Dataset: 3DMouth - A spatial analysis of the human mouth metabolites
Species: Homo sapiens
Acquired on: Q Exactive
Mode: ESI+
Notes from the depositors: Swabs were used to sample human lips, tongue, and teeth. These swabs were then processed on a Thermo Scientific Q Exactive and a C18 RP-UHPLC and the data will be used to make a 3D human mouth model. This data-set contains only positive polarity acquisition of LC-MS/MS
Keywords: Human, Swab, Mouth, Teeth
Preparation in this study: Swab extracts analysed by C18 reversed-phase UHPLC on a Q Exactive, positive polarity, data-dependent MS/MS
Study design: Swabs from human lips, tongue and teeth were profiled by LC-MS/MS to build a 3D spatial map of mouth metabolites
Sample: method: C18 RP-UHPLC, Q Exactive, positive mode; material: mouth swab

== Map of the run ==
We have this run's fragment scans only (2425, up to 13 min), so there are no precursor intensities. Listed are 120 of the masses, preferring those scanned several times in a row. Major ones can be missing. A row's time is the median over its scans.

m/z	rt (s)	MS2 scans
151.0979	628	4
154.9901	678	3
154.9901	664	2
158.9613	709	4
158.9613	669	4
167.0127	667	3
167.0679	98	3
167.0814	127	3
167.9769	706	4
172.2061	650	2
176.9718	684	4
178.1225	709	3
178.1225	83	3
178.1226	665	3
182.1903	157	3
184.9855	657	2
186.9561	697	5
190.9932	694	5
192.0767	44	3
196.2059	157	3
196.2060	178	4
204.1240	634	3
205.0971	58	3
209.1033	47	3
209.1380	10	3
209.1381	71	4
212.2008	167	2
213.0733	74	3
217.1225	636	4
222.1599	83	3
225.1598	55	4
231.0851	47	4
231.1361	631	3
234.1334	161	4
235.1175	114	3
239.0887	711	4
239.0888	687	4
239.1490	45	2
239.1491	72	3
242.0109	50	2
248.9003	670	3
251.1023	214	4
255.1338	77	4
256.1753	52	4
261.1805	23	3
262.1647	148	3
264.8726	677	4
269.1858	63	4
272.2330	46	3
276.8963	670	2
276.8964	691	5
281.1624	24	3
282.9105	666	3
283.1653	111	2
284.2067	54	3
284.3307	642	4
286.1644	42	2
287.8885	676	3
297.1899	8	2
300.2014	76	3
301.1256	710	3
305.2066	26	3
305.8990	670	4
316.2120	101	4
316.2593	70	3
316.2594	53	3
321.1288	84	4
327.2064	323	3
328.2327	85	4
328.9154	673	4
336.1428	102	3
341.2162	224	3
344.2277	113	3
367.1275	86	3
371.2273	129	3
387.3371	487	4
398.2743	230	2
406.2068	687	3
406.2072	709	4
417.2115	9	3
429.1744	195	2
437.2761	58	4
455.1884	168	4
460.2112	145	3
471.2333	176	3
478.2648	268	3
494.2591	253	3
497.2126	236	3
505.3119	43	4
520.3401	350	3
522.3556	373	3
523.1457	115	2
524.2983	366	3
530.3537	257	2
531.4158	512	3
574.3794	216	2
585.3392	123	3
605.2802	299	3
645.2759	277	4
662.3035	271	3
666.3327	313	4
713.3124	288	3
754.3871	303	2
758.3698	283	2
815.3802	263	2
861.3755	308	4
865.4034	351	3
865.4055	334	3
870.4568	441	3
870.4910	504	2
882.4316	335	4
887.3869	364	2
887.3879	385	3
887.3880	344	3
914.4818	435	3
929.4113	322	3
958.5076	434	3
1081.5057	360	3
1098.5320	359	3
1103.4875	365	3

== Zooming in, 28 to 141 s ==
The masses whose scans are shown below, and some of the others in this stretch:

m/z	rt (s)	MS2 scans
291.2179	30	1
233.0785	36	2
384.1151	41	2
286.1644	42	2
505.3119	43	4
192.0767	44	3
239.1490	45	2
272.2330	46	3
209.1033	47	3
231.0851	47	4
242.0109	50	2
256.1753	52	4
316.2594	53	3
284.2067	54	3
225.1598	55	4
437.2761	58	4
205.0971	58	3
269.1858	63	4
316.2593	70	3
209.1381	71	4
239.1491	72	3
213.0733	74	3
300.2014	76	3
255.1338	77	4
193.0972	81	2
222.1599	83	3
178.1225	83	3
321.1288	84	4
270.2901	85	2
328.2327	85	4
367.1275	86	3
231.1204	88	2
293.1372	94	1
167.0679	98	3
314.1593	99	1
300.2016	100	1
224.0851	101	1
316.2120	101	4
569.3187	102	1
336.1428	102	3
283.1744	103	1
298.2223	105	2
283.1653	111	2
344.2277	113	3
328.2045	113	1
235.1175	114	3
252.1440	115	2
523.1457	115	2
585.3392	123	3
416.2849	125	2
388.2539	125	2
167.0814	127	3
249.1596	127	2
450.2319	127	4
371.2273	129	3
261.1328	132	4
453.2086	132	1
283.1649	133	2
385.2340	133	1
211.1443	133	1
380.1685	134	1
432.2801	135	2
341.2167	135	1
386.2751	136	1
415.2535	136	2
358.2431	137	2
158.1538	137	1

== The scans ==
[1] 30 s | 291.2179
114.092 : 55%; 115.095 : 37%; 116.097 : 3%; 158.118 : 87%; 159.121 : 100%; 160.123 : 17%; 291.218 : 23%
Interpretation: Best ion formula, uncertain: C14H29N2O4+. The selected precursor is its M+2 isotope peak.

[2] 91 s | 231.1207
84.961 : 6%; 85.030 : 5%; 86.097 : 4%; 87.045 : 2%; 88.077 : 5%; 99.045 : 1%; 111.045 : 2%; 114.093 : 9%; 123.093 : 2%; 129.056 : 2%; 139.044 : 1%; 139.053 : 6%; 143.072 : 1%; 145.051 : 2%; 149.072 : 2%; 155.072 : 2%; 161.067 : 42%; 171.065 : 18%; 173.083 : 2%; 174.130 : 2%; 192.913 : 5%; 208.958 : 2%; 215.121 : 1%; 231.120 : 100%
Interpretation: Best ion formula, uncertain: C9H20NaO5+. This scan alone may not settle the call.

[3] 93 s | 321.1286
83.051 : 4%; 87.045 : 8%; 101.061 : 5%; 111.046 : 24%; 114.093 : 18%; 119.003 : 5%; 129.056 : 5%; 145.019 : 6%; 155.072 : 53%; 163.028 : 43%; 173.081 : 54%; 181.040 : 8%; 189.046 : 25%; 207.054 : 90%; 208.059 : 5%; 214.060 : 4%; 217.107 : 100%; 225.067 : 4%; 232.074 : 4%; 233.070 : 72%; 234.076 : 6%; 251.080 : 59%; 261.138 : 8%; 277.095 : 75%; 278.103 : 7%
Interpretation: By mass alone: 129.056 C6H9O3+, 101.061 C5H9O2+. No confident formula. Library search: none.

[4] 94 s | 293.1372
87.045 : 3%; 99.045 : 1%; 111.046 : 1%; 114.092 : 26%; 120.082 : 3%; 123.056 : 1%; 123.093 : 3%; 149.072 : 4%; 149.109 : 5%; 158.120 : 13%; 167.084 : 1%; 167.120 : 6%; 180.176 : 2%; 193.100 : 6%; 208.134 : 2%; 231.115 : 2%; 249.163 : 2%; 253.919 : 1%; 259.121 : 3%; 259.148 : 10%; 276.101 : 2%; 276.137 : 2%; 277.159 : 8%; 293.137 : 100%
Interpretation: Best ion formula, uncertain: C15H18N4NaO+. This ion alone may not settle the call.

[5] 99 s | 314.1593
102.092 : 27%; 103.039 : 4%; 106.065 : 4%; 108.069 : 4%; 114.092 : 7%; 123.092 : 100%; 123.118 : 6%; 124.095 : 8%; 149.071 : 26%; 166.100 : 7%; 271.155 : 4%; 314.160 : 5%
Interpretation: Best ion formula, uncertain: C15H24NO6+. This spectrum alone may not be enough to confirm it. Much of the strong signal is not assigned to this ion.

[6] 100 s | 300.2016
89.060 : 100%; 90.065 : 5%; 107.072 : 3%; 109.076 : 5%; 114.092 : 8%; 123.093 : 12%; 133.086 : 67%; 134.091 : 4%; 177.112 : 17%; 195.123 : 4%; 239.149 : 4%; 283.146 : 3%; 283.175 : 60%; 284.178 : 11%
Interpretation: Best structure, with high confidence: Hexaethylene glycol, OCCOCCOCCOCCOCCOCCO (C12H26O7, [M+NH4]+). Likely class: Organooxygen compounds.
Annotated peaks:
  89.060: C4H9O2+
  133.086: C6H13O3+
  195.123: C8H19O5+
  283.175: C12H27O7+ (NH3 lost)
Possible structures for C12H26O7 [M+NH4]+ (probability):
  Hexaethylene glycol, OCCOCCOCCOCCOCCOCCO, p=0.92
  other, p=0.08

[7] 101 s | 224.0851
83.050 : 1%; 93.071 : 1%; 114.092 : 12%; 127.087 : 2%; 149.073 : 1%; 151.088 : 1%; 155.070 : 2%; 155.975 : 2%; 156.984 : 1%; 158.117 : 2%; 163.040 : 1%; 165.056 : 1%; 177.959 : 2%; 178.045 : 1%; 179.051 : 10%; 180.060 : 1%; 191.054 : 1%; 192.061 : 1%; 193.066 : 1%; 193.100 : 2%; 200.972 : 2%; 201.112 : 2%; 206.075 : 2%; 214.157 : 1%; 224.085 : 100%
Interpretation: Neutral losses: H2O to 206.075. Ranked ion formulas (unconfirmed): C10H14N3OS+ 0.48; C12H15ClNO+ 0.11. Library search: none.

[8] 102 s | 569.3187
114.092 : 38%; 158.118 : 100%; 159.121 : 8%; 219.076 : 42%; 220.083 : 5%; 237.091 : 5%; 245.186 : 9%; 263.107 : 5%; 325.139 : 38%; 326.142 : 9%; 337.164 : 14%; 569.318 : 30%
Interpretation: Best ion formula, uncertain: C27H45N4O9+.
Annotated peaks:
  114.092: C6H12NO+
  158.118: C8H16NO2+
  219.076: C11H11N2O3+
  220.083: C8H14NO6+
  237.091: C16H13O2+
  245.186: C12H25N2O3+
  263.107: C18H15O2+
  325.139: C15H21N2O6+
  569.318: precursor

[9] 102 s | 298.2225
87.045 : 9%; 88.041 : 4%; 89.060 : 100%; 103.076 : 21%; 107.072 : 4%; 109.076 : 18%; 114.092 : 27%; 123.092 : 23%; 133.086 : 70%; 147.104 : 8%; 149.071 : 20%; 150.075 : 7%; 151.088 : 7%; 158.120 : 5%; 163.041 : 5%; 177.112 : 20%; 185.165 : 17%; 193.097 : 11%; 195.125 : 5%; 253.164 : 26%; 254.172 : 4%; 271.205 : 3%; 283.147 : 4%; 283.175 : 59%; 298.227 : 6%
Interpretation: Best ion formula, uncertain: C13H32NO6+.
Annotated peaks:
  87.045: C4H7O2+
  89.060: C4H9O2+
  103.076: C5H11O2+
  133.086: C6H13O3+
  253.164: C11H25O6+ (C2H7N lost)
  298.227: precursor

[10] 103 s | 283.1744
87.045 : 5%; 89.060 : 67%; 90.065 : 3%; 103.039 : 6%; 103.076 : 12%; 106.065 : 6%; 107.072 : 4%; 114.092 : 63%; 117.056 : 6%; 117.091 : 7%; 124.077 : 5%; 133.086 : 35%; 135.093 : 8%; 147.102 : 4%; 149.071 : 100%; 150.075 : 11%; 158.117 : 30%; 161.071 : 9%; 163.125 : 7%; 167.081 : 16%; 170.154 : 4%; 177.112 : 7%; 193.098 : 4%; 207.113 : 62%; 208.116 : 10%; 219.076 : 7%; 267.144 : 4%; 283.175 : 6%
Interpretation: Appears at about the same time as scan 6, and the two masses fit one molecule, C12H26O7, as [M+NH4]+ there and [M+H]+ here. So this ion is probably C12H27O7+.

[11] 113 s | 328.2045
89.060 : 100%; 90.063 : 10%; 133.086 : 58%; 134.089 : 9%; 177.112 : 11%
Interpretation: Best structure, with high confidence: heptaethylene glycol, OCCOCCOCCOCCOCCOCCOCCO (C14H30O8, [M+H]+). The selected precursor is its M+1 isotope peak.

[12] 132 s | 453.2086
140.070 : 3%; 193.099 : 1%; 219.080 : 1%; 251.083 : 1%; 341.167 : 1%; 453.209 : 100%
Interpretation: Best ion formula, uncertain: C18H38KO10+. This ion alone may not settle the call.

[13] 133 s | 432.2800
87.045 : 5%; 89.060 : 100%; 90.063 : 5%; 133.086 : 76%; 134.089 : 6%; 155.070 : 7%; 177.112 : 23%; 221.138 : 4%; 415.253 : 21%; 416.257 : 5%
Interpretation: [M+NH4]+ of C18H38O10, probably Nonaethylene glycol, OCCOCCOCCOCCOCCOCCOCCOCCOCCO. Likely class: Organooxygen compounds.
Annotated peaks:
  87.045: C4H7O2+
  89.060: C4H9O2+
  133.086: C6H13O3+
  177.112: C8H17O4+
  221.138: C10H21O5+
  415.253: C18H39O10+ (NH3 lost)
Possible structures for C18H38O10 [M+NH4]+ (probability):
  Nonaethylene glycol, OCCOCCOCCOCCOCCOCCOCCOCCOCCO, p=0.88
  other, p=0.12

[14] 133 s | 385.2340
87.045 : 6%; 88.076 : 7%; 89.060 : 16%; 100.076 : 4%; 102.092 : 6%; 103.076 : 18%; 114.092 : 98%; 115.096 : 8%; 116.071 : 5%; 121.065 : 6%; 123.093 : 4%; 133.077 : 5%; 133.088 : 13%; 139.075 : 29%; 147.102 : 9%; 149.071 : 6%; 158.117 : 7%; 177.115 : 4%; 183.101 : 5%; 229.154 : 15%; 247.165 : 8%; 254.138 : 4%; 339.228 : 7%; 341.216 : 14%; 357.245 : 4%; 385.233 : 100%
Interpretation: Ion C19H33N2O6+, likely [M+H]+ of C19H32N2O6; structure open.
Annotated peaks:
  87.045: C4H7O2+
  88.076: C4H10NO+
  89.060: C4H9O2+
  100.076: C5H10NO+
  102.092: C5H12NO+
  103.076: C5H11O2+
  114.092: C6H12NO+
  116.071: C5H10NO2+
  121.065: C8H9O+
  133.077: C8H9N2+
  139.075: C8H11O2+
  147.102: C7H15O3+
  149.071: C8H9N2O+
  158.117: C8H16NO2+
  183.101: C10H15O3+
  229.154: C11H21N2O3+
  247.165: C11H23N2O4+
  254.138: C13H20NO4+
  339.228: C18H31N2O4+ (CH2O2 lost)
  385.233: precursor

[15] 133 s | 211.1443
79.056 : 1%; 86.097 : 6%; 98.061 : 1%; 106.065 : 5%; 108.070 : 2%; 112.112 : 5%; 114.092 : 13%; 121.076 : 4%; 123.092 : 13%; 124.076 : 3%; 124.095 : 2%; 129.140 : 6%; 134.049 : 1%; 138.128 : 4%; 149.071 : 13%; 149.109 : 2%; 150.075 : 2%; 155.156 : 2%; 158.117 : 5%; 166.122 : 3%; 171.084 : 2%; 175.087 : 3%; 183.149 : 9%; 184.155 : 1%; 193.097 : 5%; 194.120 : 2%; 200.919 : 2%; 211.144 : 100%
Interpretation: Ion C11H19N2O2+, likely [M+H]+ of C11H18N2O2; structure open.
Annotated peaks:
  86.097: C5H12N+
  106.065: C7H8N+
  112.112: C7H14N+ (C4H5NO2 lost)
  114.092: C6H12NO+ (C5H7NO lost)
  121.076: C7H9N2+ (C4H10O2 lost)
  123.092: C7H11N2+ (C4H8O2 lost)
  124.076: C7H10NO+ (C4H9NO lost)
  138.128: C9H16N+ (C2H3NO2 lost)
  149.071: C8H9N2O+
  158.117: C8H16NO2+ (C3H3N lost)
  166.122: C10H16NO+ (CH3NO lost)
  183.149: C10H19N2O+ (CO lost)
  211.144: precursor
Possible structures for C11H18N2O2 [M+H]+ (probability):
  Cyclo(proline-leucine), CC(C)CC1NC(=O)C2CCCN2C1=O, p=0.14
  other, p=0.86

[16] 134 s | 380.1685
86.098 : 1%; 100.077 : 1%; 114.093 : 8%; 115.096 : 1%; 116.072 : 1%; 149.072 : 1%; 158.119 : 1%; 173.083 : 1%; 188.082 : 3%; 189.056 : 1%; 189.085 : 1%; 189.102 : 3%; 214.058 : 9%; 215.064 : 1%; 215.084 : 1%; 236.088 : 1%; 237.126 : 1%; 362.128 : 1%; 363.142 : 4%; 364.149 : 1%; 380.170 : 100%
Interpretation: Best ion formula, uncertain: C18H23N5NaO3+.
Annotated peaks:
  86.098: C5H12N+
  116.072: C5H10NO2+
  149.072: C8H9N2O+
  158.119: C8H16NO2+
  173.083: C9H9N4+
  188.082: C10H10N3O+
  189.102: C11H13N2O+
  214.058: C9H9N3NaO2+
  237.126: C15H18NaO+
  363.142: C18H20N4NaO3+ (NH3 lost)
  380.170: precursor

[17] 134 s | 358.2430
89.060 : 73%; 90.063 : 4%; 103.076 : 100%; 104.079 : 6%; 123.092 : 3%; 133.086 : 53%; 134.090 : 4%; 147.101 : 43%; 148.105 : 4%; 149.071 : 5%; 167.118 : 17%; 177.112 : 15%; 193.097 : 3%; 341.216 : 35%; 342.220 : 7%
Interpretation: [M+NH4]+ of C15H32O8, probably COCCOCCOCCOCCOCCOCCOCCO.
Annotated peaks:
  89.060: C4H9O2+
  103.076: C5H11O2+
  133.086: C6H13O3+
  147.101: C7H15O3+
  177.112: C8H17O4+
  341.216: C15H33O8+ (NH3 lost)
Possible structures for C15H32O8 [M+NH4]+ (probability):
  COCCOCCOCCOCCOCCOCCOCCO, p=0.76
  other, p=0.24

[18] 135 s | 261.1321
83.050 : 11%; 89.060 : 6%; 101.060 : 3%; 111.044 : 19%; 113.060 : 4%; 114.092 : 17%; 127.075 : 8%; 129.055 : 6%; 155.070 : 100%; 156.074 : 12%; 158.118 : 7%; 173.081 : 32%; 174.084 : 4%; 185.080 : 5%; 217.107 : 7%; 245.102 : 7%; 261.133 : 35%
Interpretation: Probably not a sample metabolite as such: magnesium adduct ion, MgC12H19N3O2+.

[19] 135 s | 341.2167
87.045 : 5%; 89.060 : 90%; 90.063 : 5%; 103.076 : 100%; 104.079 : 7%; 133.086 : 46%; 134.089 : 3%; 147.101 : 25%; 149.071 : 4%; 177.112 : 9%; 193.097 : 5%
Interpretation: Appears at about the same time as scan 17, and the two masses fit one molecule, C15H32O8, as [M+NH4]+ there and [M+H]+ here. [M+H]+ of C15H32O8; a weak lead is COCCOCCOCCOCCOCCOCCOCCO or something close to it. Likely class: Organooxygen compounds.
Annotated peaks:
  87.045: C4H7O2+
  89.060: C4H9O2+
  103.076: C5H11O2+
  133.086: C6H13O3+
  147.101: C7H15O3+
  177.112: C8H17O4+
Possible structures for C15H32O8 [M+H]+ (probability):
  COCCOCCOCCOCCOCCOCCOCCO, p=0.41
  other, p=0.59

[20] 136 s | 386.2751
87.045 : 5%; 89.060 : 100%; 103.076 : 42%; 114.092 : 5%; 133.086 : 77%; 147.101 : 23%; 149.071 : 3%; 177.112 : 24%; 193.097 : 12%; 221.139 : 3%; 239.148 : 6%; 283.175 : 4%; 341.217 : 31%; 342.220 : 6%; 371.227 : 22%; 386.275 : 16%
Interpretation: Best ion formula, uncertain: C17H40NO8+.
Annotated peaks:
  87.045: C4H7O2+
  89.060: C4H9O2+
  103.076: C5H11O2+
  133.086: C6H13O3+
  147.101: C7H15O3+
  177.112: C8H17O4+
  239.148: C10H23O6+
  341.217: C15H33O8+ (C2H7N lost)
  386.275: precursor

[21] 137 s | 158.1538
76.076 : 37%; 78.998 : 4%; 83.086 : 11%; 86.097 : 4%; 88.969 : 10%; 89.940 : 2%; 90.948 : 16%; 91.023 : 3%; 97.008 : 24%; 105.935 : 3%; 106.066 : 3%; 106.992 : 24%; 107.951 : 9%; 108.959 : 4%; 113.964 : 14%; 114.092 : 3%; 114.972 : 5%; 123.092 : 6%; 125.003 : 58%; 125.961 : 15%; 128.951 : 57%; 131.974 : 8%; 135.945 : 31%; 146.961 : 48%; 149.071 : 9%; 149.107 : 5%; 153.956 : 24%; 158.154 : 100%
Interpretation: Ion C9H20NO+, likely [M+H]+ of C9H19NO; structure open. Much of the strong signal is not assigned to this ion.

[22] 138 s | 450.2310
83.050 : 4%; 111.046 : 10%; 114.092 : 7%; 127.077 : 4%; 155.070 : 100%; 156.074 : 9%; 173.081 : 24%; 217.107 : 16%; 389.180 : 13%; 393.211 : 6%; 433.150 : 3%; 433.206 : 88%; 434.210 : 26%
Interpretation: [M+NH4]+ of C20H32O10, probably 1,4,7,14,17,20-hexaoxacyclohexacosane-8,13,21,26-tetrone, O=C1CCCCC(=O)OCCOCCOC(=O)CCCCC(=O)OCCOCCO1.
Annotated peaks:
  173.081: C8H13O4+
  217.107: C10H17O5+
  389.180: C18H29O9+ (C2H7NO lost)
  393.211: C18H33O9+ (C2H3NO lost)
  433.206: C20H33O10+ (NH3 lost)
Possible structures for C20H32O10 [M+NH4]+ (probability):
  1,4,7,14,17,20-hexaoxacyclohexacosane-8,13,21,26-tetrone, O=C1CCCCC(=O)OCCOCCOC(=O)CCCCC(=O)OCCOCCO1, p=0.74
  other, p=0.26

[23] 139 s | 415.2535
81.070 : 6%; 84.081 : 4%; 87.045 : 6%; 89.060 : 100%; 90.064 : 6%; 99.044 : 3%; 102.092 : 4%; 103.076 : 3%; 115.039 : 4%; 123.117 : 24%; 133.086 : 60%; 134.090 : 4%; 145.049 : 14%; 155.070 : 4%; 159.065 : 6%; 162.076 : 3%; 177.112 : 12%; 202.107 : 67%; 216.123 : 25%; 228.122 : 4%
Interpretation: Appears at about the same time as scan 13, and the two masses fit one molecule, C18H38O10, as [M+NH4]+ there and [M+H]+ here. [M+H]+ of C18H38O10, probably Nonaethylene glycol, OCCOCCOCCOCCOCCOCCOCCOCCOCCO. Likely class: Organooxygen compounds.
Annotated peaks:
  81.070: C6H9+
  87.045: C4H7O2+
  89.060: C4H9O2+
  115.039: C5H7O3+
  123.117: C9H15+
  133.086: C6H13O3+
  145.049: C6H9O4+
  159.065: C7H11O4+
  177.112: C8H17O4+
Possible structures for C18H38O10 [M+H]+ (probability):
  Nonaethylene glycol, OCCOCCOCCOCCOCCOCCOCCOCCOCCO, p=0.85
  other, p=0.15

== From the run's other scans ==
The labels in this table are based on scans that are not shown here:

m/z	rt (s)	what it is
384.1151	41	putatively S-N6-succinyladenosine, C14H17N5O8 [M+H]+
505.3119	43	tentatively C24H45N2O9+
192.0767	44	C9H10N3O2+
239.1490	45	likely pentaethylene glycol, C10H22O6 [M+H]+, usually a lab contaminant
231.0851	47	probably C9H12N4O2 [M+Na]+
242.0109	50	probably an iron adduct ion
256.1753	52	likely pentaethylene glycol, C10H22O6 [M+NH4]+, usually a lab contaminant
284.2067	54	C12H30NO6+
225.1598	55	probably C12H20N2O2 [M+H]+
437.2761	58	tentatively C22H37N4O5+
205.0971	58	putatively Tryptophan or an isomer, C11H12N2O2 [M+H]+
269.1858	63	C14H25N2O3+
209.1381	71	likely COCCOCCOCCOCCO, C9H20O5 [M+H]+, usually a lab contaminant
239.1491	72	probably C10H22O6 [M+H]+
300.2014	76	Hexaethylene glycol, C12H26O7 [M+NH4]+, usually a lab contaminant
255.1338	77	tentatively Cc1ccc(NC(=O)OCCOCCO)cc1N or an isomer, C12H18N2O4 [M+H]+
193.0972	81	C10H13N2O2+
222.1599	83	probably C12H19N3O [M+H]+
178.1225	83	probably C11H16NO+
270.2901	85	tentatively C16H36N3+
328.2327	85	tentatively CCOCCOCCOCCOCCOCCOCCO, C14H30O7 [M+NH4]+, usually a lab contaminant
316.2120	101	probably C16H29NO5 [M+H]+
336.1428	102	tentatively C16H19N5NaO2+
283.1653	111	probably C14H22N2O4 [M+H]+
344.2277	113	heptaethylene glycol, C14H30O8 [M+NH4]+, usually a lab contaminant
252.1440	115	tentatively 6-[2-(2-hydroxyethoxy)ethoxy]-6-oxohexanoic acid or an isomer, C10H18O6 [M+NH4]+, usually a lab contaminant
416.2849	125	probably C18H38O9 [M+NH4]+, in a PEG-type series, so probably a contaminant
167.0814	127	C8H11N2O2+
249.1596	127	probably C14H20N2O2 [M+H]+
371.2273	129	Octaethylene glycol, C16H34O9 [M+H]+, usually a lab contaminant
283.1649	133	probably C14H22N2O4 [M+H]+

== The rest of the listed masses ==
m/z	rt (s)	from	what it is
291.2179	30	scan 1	perhaps an isotope peak of C14H29N2O4+
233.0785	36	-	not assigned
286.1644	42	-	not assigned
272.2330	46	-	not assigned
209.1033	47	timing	probably [M+H]+ of the molecule that gives 231.0851 (C9H12N4O2)
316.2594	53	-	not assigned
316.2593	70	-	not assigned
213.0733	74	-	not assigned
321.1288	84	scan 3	not assigned
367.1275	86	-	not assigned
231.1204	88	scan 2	tentatively C9H20NaO5+
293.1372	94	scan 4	tentatively C15H18N4NaO+
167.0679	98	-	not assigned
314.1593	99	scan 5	tentatively C15H24NO6+ (the spectrum may be mixed)
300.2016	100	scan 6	Hexaethylene glycol, C12H26O7 [M+NH4]+, usually a lab contaminant
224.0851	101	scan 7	not assigned
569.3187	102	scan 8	tentatively C27H45N4O9+
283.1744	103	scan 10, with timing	probably [M+H]+ of the molecule that gives 300.2016 (Hexaethylene glycol), usually a lab contaminant
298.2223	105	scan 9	tentatively C13H32NO6+
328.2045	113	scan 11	perhaps an isotope peak of C14H31O8+
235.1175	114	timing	probably [M+H]+ of the molecule that gives 252.1440 (C10H18O6), usually a lab contaminant
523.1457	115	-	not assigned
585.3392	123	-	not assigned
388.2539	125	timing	probably [M+NH4]+ of the molecule that gives 371.2273 (Octaethylene glycol), usually a lab contaminant
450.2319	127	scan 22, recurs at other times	likely 1,4,7,14,17,20-hexaoxacyclohexacosane-8,13,21,26-tetrone, C20H32O10 [M+NH4]+, usually a lab contaminant (perhaps background, or a peak's tail)
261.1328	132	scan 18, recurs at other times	probably a magnesium adduct ion (perhaps background, or a peak's tail)
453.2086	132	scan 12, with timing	probably [M+K]+ of the molecule that gives 415.2535 (likely Nonaethylene glycol), usually a lab contaminant
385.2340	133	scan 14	probably C19H32N2O6 [M+H]+
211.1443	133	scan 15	probably C11H18N2O2 [M+H]+
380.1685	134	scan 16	tentatively C18H23N5NaO3+
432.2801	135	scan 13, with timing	probably [M+NH4]+ of the molecule that gives 415.2535 (likely Nonaethylene glycol), usually a lab contaminant
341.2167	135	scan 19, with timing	probably [M+H]+ of the molecule that gives 358.2431 (likely COCCOCCOCCOCCOCCOCCOCCO), usually a lab contaminant
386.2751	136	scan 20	tentatively C17H40NO8+
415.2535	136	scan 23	likely Nonaethylene glycol, C18H38O10 [M+H]+, usually a lab contaminant
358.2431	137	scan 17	likely COCCOCCOCCOCCOCCOCCOCCO, C15H32O8 [M+NH4]+, usually a lab contaminant
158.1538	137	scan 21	probably C9H19NO [M+H]+ (the spectrum may be mixed)

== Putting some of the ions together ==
- At 47 s, 2 masses probably come from one molecule, C9H12N4O2: 231.0851 [M+Na]+ and 209.1033 [M+H]+.
- At 100 s, 2 masses probably come from one molecule, Hexaethylene glycol (C12H26O7), usually a lab contaminant: 300.2016 [M+NH4]+ and 283.1744 [M+H]+.
- At 115 s, 2 masses probably come from one molecule, tentatively 6-[2-(2-hydroxyethoxy)ethoxy]-6-oxohexanoic acid or an isomer (C10H18O6), usually a lab contaminant: 252.1440 [M+NH4]+ and 235.1175 [M+H]+.
- At 129 s, 2 masses probably come from one molecule, Octaethylene glycol (C16H34O9), usually a lab contaminant: 371.2273 [M+H]+ and 388.2539 [M+NH4]+.
- At 136 s, 3 masses probably come from one molecule, likely Nonaethylene glycol (C18H38O10), usually a lab contaminant: 415.2535 [M+H]+, 432.2801 [M+NH4]+ and 453.2086 [M+K]+.
- At 137 s, 2 masses probably come from one molecule, likely COCCOCCOCCOCCOCCOCCOCCO (C15H32O8), usually a lab contaminant: 358.2431 [M+NH4]+ and 341.2167 [M+H]+.